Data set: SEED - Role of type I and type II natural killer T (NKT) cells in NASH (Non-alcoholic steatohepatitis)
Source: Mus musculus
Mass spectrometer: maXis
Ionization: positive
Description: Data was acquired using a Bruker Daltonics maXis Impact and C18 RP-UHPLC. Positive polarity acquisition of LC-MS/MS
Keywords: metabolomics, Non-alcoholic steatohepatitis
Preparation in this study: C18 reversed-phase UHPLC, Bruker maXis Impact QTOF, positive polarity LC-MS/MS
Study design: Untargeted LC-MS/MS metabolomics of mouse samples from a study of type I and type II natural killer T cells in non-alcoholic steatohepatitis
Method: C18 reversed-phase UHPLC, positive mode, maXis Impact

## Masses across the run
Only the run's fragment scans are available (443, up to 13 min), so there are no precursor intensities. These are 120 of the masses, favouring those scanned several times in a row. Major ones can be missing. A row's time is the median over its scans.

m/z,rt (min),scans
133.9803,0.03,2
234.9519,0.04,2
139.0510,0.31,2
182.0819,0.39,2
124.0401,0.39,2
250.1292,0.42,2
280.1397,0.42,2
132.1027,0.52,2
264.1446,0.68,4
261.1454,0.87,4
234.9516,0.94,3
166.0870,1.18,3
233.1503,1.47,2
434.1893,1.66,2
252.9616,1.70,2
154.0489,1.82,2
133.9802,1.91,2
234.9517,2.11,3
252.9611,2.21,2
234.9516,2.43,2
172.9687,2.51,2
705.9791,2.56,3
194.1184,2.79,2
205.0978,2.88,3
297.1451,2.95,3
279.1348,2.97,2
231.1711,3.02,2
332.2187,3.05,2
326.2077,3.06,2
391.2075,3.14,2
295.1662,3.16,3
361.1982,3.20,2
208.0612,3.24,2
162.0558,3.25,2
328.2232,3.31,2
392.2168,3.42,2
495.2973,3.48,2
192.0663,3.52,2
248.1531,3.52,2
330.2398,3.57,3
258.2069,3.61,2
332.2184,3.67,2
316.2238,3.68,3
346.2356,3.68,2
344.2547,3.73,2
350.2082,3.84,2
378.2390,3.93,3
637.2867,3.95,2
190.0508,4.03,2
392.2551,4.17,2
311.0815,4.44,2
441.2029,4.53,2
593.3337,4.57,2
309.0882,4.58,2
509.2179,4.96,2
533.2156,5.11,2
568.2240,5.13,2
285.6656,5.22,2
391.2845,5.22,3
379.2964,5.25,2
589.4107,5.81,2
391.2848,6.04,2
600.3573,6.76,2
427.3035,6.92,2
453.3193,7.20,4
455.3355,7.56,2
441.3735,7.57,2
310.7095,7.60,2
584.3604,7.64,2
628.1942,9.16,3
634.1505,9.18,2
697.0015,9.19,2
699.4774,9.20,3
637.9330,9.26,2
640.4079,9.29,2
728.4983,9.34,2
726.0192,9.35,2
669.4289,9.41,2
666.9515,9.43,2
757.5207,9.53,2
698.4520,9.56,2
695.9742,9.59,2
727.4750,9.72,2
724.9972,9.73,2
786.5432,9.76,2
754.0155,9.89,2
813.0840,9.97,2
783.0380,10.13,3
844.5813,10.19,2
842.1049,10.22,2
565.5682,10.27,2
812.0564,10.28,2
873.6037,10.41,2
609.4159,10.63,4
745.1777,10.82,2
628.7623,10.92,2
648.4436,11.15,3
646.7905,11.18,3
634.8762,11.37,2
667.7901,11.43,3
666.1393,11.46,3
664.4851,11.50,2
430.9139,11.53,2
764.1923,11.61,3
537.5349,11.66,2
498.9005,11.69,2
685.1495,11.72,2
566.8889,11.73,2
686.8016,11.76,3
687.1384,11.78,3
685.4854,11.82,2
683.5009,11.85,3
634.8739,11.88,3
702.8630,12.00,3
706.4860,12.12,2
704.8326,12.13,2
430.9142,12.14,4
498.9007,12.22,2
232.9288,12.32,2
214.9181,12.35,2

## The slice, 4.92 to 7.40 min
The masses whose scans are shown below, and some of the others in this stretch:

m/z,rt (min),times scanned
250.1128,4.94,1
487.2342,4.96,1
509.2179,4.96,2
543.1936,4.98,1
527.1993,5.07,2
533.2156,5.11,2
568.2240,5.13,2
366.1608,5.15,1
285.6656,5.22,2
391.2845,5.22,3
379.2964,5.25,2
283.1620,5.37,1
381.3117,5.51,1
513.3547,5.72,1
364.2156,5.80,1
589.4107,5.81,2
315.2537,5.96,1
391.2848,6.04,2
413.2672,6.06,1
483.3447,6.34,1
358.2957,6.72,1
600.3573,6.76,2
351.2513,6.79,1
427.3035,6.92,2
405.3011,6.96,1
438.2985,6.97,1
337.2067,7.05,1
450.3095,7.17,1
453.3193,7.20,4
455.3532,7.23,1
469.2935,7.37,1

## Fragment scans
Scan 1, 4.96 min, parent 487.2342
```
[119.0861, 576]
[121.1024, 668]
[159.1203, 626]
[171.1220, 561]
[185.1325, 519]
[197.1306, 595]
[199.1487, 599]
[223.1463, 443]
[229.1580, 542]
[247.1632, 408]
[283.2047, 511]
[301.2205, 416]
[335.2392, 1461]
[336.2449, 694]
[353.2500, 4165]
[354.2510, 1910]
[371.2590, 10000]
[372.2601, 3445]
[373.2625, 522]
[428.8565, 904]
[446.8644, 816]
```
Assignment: Tentative composition C24H39O8S+. This scan alone may not settle the call.

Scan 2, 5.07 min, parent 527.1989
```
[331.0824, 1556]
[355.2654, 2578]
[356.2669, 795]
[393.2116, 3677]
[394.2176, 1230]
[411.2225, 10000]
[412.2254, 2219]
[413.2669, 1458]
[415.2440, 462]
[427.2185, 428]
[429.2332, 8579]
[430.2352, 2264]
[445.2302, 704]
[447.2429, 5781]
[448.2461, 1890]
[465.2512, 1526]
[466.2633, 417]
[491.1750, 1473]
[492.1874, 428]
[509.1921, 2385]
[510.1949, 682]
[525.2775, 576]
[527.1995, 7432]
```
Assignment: Losses from the precursor: H2O to 509.1921, SO3 to 447.2429. Formula: undetermined. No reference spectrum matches.

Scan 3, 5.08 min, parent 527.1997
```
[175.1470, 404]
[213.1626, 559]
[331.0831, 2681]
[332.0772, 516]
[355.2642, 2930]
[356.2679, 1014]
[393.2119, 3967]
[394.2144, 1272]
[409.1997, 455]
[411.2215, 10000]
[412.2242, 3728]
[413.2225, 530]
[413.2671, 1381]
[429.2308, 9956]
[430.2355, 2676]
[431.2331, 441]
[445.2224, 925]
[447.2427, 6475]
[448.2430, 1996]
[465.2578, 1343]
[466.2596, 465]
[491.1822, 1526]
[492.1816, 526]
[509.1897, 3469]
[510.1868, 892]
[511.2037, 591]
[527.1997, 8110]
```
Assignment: Losses from the precursor: H2O to 509.1897, 2 H2O to 491.1822, SO3 to 447.2427. Formula: undetermined. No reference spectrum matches.

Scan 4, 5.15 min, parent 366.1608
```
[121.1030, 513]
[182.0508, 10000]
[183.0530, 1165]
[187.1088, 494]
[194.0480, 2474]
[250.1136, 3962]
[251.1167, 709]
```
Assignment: Likely formula C16H23N5O3S ([M+H]+, ion C16H24N5O3S+). (p = 0.92). Likely class: Purine nucleosides.
Peaks: 121.1030: C9H13+ | 182.0508: C6H8N5S+ | 187.1088: C8H15N2O3+ | 250.1136: C11H16N5S+
Ranked candidates for C16H23N5O3S [M+H]+: CSc1nc(NCC=C(C)C)c2ncn(C3CC(O)C(CO)O3)c2n1 (in silico) (0.19) | none of these (0.81)

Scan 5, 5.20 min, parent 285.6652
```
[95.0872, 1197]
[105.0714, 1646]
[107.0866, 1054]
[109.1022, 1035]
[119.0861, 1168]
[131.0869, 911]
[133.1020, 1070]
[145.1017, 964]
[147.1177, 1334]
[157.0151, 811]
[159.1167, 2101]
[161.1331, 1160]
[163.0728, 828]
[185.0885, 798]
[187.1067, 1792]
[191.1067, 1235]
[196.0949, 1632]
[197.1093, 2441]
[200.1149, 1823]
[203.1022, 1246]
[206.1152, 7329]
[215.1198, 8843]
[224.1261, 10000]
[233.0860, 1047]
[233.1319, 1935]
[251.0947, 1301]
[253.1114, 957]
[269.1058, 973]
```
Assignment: Formula: undetermined. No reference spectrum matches.

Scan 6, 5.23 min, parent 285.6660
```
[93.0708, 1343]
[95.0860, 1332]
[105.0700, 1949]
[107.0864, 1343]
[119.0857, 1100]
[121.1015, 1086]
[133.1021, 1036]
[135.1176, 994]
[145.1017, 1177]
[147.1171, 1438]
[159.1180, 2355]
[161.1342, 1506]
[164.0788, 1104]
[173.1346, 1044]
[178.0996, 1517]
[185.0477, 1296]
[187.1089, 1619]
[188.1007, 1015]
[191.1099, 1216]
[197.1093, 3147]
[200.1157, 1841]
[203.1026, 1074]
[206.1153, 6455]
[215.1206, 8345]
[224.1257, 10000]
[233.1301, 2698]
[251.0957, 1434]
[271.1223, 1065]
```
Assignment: Formula: undetermined. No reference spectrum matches.

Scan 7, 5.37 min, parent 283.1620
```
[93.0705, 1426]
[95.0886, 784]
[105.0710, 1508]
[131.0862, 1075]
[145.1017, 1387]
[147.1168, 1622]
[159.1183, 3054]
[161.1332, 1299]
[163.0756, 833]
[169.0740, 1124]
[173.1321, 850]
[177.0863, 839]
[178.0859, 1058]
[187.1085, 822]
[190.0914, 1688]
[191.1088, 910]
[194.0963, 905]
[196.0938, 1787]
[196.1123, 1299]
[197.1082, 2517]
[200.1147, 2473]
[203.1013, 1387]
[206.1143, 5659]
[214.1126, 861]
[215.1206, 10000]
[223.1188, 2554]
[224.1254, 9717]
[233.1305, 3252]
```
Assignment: Formula: undetermined. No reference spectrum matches.

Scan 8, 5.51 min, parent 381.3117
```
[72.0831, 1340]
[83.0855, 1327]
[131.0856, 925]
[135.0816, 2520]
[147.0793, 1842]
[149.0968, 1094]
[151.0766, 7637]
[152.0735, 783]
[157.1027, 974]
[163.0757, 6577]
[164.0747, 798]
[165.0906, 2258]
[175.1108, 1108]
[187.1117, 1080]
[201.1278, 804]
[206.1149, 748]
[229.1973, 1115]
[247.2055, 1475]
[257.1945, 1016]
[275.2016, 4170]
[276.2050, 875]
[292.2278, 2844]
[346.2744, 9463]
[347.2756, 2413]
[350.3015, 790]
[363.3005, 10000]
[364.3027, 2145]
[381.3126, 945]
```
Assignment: Tentative composition C22H41N2O3+. (p = 0.55).
Peaks: 83.0855: C6H11+ | 131.0856: C10H11+ | 135.0816: C9H11O+ | 149.0968: C10H13O+ | 151.0766: C9H11O2+ | 157.1027: C12H13+ | 163.0757: C10H11O2+ | 187.1117: C13H15O+ | 201.1278: C14H17O+ | 247.2055: C17H27O+ | 292.2278: C18H30NO2+ (C4H11NO lost) | 346.2744: C22H36NO2+ (H2O + NH3 lost) | 363.3005: C22H39N2O2+ (H2O lost) | 381.3126: C22H41N2O3+ precursor

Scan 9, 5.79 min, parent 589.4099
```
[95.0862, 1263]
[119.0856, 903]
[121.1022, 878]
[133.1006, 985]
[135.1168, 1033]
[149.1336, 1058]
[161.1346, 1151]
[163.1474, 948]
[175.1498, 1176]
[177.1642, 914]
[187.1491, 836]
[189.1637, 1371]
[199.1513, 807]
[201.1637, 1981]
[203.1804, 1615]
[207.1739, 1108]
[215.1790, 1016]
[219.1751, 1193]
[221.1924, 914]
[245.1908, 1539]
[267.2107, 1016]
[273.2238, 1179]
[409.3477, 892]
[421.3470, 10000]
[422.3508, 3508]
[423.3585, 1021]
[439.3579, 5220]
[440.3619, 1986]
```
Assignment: Likely formula C35H56O7 ([M+H]+, ion C35H57O7+). (p = 0.78).
Peaks: 95.0862: C7H11+ | 119.0856: C9H11+ | 121.1022: C9H13+ | 135.1168: C10H15+ | 149.1336: C11H17+ | 175.1498: C13H19+ | 177.1642: C13H21+ | 187.1491: C14H19+ | 189.1637: C14H21+ | 201.1637: C15H21+ | 203.1804: C15H23+ | 219.1751: C15H23O+ | 221.1924: C15H25O+ | 245.1908: C17H25O+ | 267.2107: C20H27+ | 273.2238: C19H29O+ | 409.3477: C29H45O+ | 421.3470: C30H45O+ | 439.3579: C30H47O2+

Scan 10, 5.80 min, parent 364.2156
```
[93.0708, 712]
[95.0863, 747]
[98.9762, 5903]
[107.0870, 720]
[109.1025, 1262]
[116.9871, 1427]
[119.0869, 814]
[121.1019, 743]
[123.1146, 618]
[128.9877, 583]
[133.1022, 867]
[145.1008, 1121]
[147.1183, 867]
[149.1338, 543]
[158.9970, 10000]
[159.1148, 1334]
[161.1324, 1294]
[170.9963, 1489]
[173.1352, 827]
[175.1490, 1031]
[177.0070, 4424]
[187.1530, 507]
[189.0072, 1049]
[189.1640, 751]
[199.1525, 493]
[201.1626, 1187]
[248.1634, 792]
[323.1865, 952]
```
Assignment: Fragments with one fitting formula: 149.1338 C11H17+, 147.1183 C11H15+, 133.1022 C10H13+, 121.1019 C9H13+, 119.0869 C9H11+, 109.1025 C8H13+, 107.0870 C8H11+, 95.0863 C7H11+, 93.0708 C7H9+. Formula: undetermined. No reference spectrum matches.

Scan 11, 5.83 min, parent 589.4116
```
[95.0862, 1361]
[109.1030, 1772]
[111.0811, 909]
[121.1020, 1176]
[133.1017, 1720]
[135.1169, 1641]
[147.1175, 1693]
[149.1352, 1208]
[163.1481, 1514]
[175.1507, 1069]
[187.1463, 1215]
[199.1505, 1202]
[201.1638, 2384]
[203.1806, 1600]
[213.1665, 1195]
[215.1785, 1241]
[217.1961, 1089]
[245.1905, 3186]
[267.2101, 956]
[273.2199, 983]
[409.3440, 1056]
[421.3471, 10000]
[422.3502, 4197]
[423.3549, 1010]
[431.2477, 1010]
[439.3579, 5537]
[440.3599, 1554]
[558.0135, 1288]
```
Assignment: Likely formula C35H56O7 ([M+H]+, ion C35H57O7+). (p = 0.77).
Peaks: 95.0862: C7H11+ | 111.0811: C7H11O+ | 121.1020: C9H13+ | 133.1017: C10H13+ | 135.1169: C10H15+ | 147.1175: C11H15+ | 163.1481: C12H19+ | 199.1505: C15H19+ | 201.1638: C15H21+ | 203.1806: C15H23+ | 213.1665: C16H21+ | 217.1961: C16H25+ | 245.1905: C17H25O+ | 421.3471: C30H45O+ | 431.2477: C25H35O6+ | 439.3579: C30H47O2+

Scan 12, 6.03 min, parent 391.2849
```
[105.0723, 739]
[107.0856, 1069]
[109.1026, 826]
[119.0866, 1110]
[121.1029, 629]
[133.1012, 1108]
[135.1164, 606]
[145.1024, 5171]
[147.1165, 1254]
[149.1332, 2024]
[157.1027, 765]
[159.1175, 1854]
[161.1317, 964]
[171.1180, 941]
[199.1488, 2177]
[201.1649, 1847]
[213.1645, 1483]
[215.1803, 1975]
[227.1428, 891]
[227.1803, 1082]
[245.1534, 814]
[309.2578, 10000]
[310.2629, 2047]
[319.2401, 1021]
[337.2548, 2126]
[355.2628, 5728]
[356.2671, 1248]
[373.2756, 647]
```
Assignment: C24H38O4, seen as [M+H]+. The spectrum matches 12-Ketolithocholic acid, CC(CCC(=O)O)C1CCC2C3CCC4CC(O)CCC4(C)C3CC(=O)C12C (MSI level 2). Class: Steroids and steroid derivatives.
Peaks: 107.0856: C8H11+ | 109.1026: C8H13+ | 119.0866: C9H11+ | 121.1029: C9H13+ | 133.1012: C10H13+ | 145.1024: C11H13+ | 149.1332: C11H17+ | 157.1027: C12H13+ | 159.1175: C12H15+ | 171.1180: C13H15+ | 199.1488: C15H19+ | 201.1649: C15H21+ | 213.1645: C16H21+ | 215.1803: C16H23+ | 227.1803: C17H23+ | 245.1534: C16H21O2+ | 309.2578: C23H33+ | 337.2548: C24H33O+ (3 H2O lost) | 373.2756: C24H37O3+ (H2O lost)

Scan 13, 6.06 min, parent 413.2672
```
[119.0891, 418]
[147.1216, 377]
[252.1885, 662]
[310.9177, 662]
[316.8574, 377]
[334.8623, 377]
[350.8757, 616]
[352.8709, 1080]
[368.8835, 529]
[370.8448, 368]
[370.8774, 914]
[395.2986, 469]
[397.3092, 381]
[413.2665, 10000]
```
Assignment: Elutes with scan 12, and together they fit one molecule, C24H38O4, as [M+H]+ there and [M+Na]+ here. That would make the ion C24H38NaO4+.

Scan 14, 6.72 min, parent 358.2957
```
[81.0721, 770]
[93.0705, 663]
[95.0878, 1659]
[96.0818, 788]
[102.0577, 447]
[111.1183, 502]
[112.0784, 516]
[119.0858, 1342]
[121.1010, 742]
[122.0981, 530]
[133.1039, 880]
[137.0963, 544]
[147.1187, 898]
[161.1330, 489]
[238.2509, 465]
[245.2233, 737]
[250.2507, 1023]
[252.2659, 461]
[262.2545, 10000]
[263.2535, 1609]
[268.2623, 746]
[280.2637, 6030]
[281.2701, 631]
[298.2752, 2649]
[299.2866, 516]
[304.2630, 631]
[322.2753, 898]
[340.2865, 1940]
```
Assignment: Ion formula C20H40NO4+; adduct and structure open. (p = 1.00).
Peaks: 93.0705: C7H9+ | 96.0818: C6H10N+ | 111.1183: C8H15+ | 119.0858: C9H11+ | 121.1010: C9H13+ | 122.0981: C8H12N+ | 137.0963: C9H13O+ | 147.1187: C11H15+ | 161.1330: C12H17+ | 262.2545: C18H32N+ | 280.2637: C18H34NO+ (C2H6O3 lost) | 298.2752: C18H36NO2+ (C2H4O2 lost) | 322.2753: C20H36NO2+ (2 H2O lost) | 340.2865: C20H38NO3+ (H2O lost)

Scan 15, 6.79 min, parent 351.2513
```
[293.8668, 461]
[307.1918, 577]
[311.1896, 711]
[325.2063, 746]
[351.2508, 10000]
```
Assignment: Ion formula C19H36NaO4+; adduct and structure open. This ion alone may not settle the call.

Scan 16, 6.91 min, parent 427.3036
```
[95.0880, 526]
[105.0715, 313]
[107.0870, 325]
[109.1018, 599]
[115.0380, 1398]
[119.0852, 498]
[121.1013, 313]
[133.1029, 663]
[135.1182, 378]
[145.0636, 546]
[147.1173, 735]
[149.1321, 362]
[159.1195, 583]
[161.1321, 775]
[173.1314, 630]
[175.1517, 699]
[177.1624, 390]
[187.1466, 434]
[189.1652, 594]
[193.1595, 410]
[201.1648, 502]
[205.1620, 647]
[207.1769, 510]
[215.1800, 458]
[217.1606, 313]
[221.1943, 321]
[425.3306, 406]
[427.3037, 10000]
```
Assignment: Fragments with one fitting formula: 147.1173 C11H15+, 135.1182 C10H15+, 133.1029 C10H13+, 121.1013 C9H13+, 109.1018 C8H13+, 107.0870 C8H11+, 105.0715 C8H9+. Ranked ion formulas (unconfirmed): C22H44NaO6+, score 0.08. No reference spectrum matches.

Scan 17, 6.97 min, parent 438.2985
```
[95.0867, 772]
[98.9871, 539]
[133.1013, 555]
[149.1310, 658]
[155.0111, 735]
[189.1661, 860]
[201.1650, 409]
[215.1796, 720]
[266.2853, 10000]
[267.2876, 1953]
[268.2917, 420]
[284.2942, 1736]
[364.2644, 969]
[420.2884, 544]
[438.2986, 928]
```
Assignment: [M+H]+ of C21H44NO6P. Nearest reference: LPE O-16:1; the fit is partial. The chain is known only by its carbons and double bonds. Class: ether lysophosphatidylethanolamine.
Peaks: 95.0867: C7H11+ | 155.0111: C3H8O5P+ | 266.2853: C18H36N+ | 420.2884: C21H43NO5P+ (H2O lost) | 438.2986: C21H45NO6P+ precursor

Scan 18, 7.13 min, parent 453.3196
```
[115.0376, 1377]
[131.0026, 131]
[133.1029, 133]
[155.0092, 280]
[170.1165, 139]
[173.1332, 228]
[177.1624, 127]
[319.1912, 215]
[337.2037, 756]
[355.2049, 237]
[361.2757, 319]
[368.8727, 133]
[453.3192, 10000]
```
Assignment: Tentative composition C24H46NaO6+. This scan alone may not settle the call. (p = 0.80).
Peaks: 115.0376: C3H8NaO3+ | 133.1029: C10H13+ | 173.1332: C13H17+ | 453.3192: C24H46NaO6+ precursor
Ranked candidates for C24H46O6 [M+Na]+: Sorbitan stearate, CCCCCCCCCCCCCCCCCC(=O)OCC(O)C1OCC(O)C1O (0.35) | none of these (0.65)

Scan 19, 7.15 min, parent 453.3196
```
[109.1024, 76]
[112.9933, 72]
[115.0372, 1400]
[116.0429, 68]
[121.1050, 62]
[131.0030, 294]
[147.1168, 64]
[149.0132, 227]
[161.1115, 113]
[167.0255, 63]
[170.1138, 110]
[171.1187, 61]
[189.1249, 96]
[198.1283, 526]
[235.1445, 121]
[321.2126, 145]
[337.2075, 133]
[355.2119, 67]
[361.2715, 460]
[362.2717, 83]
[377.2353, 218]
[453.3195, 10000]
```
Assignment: Likely formula C24H46O6 ([M+Na]+, ion C24H46NaO6+). This scan alone may not settle the call. (p = 0.87).
Peaks: 109.1024: C8H13+ | 115.0372: C3H8NaO3+ | 147.1168: C11H15+ | 171.1187: C13H15+ | 189.1249: C11H18NaO+ | 355.2119: C17H32NaO6+ (C7H14 lost) | 361.2715: C21H38NaO3+ (C3H8O3 lost) | 453.3195: C24H46NaO6+ precursor

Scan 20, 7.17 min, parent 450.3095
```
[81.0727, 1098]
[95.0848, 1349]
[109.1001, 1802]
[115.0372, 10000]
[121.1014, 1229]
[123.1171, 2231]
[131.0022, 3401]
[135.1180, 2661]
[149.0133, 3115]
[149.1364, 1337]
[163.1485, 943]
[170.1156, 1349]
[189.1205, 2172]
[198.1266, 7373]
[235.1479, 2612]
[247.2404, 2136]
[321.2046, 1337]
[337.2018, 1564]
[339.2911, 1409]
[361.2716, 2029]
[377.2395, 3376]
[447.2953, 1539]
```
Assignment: Fragments with one fitting formula: 163.1485 C12H19+, 135.1180 C10H15+, 123.1171 C9H15+, 121.1014 C9H13+. Formula: undetermined. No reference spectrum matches.

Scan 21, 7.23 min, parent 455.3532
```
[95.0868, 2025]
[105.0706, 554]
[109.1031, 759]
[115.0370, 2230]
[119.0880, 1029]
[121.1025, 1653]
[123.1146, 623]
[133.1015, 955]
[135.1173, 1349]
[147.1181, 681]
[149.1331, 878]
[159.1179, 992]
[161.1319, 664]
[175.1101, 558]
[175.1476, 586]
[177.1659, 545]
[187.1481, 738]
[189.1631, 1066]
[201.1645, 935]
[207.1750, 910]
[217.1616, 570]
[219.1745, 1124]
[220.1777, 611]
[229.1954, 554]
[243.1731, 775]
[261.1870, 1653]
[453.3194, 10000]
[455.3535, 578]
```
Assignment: Ion formula C30H47O3+; adduct and structure open. Some main peaks are unassigned, so the spectrum may be mixed.

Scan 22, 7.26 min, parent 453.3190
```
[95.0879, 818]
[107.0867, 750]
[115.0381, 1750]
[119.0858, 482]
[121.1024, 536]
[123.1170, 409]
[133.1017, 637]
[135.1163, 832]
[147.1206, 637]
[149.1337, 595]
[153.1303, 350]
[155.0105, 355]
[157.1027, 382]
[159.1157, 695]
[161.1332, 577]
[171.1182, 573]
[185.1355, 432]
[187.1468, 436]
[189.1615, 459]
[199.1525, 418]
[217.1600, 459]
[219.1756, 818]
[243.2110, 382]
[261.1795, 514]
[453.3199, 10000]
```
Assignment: Likely formula C24H46O6 ([M+Na]+, ion C24H46NaO6+). This scan alone may not settle the call. (p = 0.88).
Peaks: 107.0867: C8H11+ | 115.0381: C3H8NaO3+ | 119.0858: C9H11+ | 121.1024: C9H13+ | 123.1170: C9H15+ | 133.1017: C10H13+ | 149.1337: C11H17+ | 157.1027: C12H13+ | 161.1332: C12H17+ | 171.1182: C13H15+ | 217.1600: C15H21O+ | 219.1756: C15H23O+ | 453.3199: C24H46NaO6+ precursor

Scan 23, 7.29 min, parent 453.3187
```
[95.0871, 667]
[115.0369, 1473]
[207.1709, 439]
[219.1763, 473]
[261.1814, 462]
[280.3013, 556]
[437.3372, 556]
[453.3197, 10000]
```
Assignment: Likely formula C24H46O6 ([M+Na]+, ion C24H46NaO6+). This scan alone may not settle the call. (p = 0.86).
Peaks: 95.0871: C7H11+ | 115.0369: C3H8NaO3+ | 219.1763: C15H23O+ | 453.3197: C24H46NaO6+ precursor

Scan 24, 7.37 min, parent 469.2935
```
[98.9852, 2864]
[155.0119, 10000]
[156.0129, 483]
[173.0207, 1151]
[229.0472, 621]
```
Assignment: Tentatively the lipid LPG O-16:1 (C22H45O8P, [M+H]+). (p = 0.69).
Peaks: 98.9852: H4O4P+ | 155.0119: C3H8O5P+ | 229.0472: C6H14O7P+

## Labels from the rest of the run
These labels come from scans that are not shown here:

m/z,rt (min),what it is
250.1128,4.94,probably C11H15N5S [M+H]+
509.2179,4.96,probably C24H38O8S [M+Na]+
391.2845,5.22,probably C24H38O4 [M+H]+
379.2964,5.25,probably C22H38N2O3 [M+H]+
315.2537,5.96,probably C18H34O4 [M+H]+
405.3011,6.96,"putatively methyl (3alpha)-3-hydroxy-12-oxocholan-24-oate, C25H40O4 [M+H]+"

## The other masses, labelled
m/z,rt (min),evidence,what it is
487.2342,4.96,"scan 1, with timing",probably [M+H]+ of the molecule that gives 509.2179 (C24H38O8S)
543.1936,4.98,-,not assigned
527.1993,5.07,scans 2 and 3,not assigned
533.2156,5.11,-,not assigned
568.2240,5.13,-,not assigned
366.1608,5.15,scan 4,probably C16H23N5O3S [M+H]+
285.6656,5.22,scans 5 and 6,not assigned
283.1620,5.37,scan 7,not assigned
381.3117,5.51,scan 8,tentatively C22H41N2O3+
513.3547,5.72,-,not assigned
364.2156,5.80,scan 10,not assigned
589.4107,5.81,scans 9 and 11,probably C35H56O7 [M+H]+
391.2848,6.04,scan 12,"putatively 12-Ketolithocholic acid, C24H38O4 [M+H]+"
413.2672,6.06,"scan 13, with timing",probably [M+Na]+ of the molecule that gives 391.2848 (putatively 12-Ketolithocholic acid)
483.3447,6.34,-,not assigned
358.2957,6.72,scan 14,C20H40NO4+
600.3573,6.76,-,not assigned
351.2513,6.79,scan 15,probably C19H36NaO4+
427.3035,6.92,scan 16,not assigned
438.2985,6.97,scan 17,"tentatively LPE O-16:1 or an isomer, C21H44NO6P [M+H]+"
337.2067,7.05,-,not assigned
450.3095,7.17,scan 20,not assigned
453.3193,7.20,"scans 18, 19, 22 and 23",probably C24H46O6 [M+Na]+
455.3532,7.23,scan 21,probably C30H47O3+ (the spectrum may be mixed)
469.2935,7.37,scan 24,"tentatively LPG O-16:1, C22H45O8P [M+H]+"

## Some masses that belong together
- At 4.96 min, 2 masses probably come from one molecule, C24H38O8S: 509.2179 [M+Na]+ and 487.2342 [M+H]+.
- At 6.04 min, 2 masses probably come from one molecule, putatively 12-Ketolithocholic acid (C24H38O4): 391.2848 [M+H]+ and 413.2672 [M+Na]+.